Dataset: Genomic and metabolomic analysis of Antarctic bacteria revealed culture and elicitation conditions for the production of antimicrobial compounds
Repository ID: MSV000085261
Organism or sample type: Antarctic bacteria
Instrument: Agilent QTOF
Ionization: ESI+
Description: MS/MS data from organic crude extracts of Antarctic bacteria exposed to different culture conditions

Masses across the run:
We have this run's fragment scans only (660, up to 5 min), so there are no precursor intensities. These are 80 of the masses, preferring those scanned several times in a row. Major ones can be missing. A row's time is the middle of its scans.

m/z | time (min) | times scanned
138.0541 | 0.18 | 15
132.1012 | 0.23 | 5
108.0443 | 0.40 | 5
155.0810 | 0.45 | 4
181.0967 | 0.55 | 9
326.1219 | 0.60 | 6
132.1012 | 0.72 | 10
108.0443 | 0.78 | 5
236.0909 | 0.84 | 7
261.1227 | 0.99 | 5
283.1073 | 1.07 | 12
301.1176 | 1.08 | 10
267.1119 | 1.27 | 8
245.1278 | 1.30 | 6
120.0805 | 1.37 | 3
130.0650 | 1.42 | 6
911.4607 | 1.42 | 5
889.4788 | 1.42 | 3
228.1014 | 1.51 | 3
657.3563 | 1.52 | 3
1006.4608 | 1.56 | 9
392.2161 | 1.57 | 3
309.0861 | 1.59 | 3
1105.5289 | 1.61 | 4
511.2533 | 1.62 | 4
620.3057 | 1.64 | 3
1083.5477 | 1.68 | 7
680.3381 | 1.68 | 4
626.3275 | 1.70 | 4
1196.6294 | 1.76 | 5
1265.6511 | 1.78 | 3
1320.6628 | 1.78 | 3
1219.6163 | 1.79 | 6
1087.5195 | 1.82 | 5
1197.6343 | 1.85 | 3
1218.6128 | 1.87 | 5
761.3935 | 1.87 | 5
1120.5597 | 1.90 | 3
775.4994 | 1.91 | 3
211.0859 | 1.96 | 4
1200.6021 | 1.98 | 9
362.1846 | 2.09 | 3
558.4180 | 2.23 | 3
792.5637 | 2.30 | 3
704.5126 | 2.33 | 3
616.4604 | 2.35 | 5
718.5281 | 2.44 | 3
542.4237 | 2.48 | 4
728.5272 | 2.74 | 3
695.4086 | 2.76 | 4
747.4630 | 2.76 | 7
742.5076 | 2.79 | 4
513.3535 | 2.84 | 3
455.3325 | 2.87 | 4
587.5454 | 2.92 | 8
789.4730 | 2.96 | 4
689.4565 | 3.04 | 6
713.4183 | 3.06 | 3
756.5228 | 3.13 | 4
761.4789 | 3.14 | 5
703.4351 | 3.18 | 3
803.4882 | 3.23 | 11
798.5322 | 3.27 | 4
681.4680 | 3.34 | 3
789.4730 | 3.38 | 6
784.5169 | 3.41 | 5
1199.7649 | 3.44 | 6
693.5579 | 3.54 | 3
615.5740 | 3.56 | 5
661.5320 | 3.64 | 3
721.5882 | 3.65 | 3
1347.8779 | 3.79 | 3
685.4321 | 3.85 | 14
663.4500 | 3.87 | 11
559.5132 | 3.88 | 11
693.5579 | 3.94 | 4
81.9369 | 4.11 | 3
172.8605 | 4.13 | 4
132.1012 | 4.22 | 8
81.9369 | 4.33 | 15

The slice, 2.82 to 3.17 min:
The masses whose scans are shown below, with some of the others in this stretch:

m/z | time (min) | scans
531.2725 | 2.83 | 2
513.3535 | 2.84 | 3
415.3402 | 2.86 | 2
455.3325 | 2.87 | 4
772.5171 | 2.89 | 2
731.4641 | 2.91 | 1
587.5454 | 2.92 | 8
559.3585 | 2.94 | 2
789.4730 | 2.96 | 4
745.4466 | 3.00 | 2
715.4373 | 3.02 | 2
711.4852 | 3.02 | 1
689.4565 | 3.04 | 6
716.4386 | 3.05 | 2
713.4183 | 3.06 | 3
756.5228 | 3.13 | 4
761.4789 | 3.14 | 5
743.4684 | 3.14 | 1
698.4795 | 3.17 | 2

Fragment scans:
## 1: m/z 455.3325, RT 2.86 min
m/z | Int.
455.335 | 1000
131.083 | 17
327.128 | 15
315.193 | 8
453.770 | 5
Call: Ion formula probably C24H48NaO6+. A better scan would help confirm this.

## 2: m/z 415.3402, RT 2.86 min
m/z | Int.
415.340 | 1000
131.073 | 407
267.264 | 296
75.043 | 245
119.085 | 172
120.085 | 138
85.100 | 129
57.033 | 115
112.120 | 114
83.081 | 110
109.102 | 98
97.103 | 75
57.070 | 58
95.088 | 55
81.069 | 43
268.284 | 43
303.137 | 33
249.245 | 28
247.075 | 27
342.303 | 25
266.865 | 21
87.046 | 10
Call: The ion is C24H47O5+. A better scan would help confirm this.

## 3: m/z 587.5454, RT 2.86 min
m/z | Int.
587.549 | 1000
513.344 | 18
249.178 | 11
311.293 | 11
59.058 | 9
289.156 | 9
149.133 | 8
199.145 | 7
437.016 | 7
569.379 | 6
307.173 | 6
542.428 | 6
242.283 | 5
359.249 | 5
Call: The ion is C36H72N2NaO2+. This ion alone may not settle the call.

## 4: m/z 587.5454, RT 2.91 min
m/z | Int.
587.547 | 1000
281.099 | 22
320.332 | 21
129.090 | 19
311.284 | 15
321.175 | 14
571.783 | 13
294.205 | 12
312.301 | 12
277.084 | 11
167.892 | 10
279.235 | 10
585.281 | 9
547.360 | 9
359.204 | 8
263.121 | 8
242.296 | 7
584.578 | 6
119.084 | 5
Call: The ion is C36H72N2NaO2+. This ion alone may not settle the call.

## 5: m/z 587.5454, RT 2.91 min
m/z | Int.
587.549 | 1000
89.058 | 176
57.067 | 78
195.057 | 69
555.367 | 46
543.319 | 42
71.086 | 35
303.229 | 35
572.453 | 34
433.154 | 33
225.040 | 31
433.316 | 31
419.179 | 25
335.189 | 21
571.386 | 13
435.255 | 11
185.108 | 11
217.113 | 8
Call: The ion is C36H72N2NaO2+. This ion alone may not settle the call.

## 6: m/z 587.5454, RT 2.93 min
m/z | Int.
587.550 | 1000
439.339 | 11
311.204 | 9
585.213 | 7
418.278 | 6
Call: The ion is C36H72N2NaO2+. This ion alone may not settle the call.

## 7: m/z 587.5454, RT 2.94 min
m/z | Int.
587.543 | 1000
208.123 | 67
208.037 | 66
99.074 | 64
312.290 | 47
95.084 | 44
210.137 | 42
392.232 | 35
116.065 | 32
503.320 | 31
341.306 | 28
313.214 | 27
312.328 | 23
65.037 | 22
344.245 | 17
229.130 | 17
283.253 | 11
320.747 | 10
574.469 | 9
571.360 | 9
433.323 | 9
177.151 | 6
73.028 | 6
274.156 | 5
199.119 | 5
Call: Ion formula probably C36H72N2NaO2+. This ion alone may not settle the call.

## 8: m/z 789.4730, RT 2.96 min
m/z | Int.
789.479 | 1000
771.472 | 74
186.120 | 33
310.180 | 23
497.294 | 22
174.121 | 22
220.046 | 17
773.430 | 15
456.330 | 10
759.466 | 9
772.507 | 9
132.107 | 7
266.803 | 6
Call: Precursor loses CH2O to 759.466. Small ions: 174.121 C7H16N3O2+. No formula scored well. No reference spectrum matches.

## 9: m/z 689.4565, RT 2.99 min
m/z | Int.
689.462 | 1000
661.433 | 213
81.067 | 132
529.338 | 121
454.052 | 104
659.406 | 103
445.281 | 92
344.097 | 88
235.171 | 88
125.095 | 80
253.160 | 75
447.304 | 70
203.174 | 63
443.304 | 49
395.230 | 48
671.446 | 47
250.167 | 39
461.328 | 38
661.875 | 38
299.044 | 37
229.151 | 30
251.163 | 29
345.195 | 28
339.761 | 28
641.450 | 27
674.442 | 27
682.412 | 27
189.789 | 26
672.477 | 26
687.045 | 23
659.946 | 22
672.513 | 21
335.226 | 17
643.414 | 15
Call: Precursor loses H2O to 671.446. Ion formula probably C40H65O9+. A better scan would help confirm this.

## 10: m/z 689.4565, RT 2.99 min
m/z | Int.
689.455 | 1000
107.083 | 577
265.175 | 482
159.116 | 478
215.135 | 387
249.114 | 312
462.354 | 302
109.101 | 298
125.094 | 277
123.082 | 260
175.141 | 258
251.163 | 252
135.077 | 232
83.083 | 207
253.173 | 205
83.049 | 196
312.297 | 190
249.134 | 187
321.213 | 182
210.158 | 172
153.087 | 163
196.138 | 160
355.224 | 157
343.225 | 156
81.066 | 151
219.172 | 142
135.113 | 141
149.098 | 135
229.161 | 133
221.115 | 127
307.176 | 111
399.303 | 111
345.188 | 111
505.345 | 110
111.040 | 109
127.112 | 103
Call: Ion formula probably C40H65O9+. A better scan would help confirm this. Much of the strong signal is not assigned to this ion.

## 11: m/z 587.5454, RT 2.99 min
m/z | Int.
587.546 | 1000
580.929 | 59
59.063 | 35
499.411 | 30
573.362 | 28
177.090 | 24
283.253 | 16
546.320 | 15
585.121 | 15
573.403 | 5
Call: Ion formula probably C36H72N2NaO2+. This ion alone may not settle the call.

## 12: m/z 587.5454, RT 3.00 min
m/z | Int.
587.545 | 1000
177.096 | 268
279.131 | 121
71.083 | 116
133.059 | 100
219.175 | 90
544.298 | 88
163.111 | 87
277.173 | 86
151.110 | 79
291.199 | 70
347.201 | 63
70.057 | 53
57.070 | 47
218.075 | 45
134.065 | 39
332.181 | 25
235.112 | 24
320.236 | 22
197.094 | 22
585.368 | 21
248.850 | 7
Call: Ion formula probably C36H72N2NaO2+. This ion alone may not settle the call.

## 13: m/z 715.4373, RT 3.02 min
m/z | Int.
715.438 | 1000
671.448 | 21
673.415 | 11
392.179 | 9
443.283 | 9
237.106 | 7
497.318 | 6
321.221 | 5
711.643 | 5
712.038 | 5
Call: Precursor loses CO2 to 671.448. Tentatively COC1CC(CC2CCC(C)C(C(C)C(=O)O)O2)OC2(OC(C)(C3CCC(C)(C4OC(C5OC(=O)C(C)CC5C)CC4C)O3)CC2C)C1C (C39H64O10, [M+Na]+).
Ranked candidates for C39H64O10 [M+Na]+:
  COC1CC(CC2CCC(C)C(C(C)C(=O)O)O2)OC2(OC(C)(C3CCC(C)(C4OC(C5OC(=O)C(C)CC5C)CC4C)O3)CC2C)C1C (65%)
  none of these (35%)

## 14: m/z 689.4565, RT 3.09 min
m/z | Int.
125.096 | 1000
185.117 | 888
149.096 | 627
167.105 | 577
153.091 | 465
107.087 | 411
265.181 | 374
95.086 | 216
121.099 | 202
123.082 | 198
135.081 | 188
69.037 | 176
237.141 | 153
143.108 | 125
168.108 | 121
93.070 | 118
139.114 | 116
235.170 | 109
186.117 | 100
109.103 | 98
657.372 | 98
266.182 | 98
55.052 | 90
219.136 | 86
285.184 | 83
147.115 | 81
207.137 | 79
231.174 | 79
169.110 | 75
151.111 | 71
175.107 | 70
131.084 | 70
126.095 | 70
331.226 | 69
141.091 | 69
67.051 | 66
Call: Ion formula probably C40H65O9+.

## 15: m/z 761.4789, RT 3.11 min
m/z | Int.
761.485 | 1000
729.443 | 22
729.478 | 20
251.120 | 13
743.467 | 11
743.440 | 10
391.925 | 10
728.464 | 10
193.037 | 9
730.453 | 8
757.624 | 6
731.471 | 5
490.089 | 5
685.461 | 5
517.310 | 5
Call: Precursor loses H2O to 743.467, CH2O to 731.471. The ion is C41H70NaO11+. This ion alone may not settle the call.

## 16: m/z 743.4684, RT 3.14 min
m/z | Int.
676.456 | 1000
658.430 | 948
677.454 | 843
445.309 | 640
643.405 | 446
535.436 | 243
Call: Candidate ion formulas, none certain: C36H72O13P+, score 0.12. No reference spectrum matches.

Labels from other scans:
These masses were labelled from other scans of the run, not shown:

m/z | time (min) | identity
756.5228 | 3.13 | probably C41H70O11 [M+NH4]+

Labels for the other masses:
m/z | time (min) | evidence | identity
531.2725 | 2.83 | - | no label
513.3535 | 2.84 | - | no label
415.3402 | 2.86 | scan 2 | probably C24H47O5+
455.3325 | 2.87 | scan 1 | tentatively C24H48NaO6+
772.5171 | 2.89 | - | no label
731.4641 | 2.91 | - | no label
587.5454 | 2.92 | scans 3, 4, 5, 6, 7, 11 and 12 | probably C36H72N2NaO2+
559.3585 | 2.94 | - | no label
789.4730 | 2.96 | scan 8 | no label
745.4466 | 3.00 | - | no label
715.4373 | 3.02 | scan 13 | tentatively COC1CC(CC2CCC(C)C(C(C)C(=O)O)O2)OC2(OC(C)(C3CCC(C)(C4OC(C5OC(=O)C(C)CC5C)CC4C)O3)CC2C)C1C, C39H64O10 [M+Na]+
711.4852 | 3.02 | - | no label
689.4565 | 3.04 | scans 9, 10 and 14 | tentatively C40H65O9+
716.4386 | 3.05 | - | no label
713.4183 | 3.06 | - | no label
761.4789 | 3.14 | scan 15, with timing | probably [M+Na]+ of the molecule that gives 756.5228 (C41H70O11)
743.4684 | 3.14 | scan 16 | no label
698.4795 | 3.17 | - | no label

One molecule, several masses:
- At 3.13 min, 2 masses probably come from one molecule, C41H70O11: 756.5228 [M+NH4]+ and 761.4789 [M+Na]+.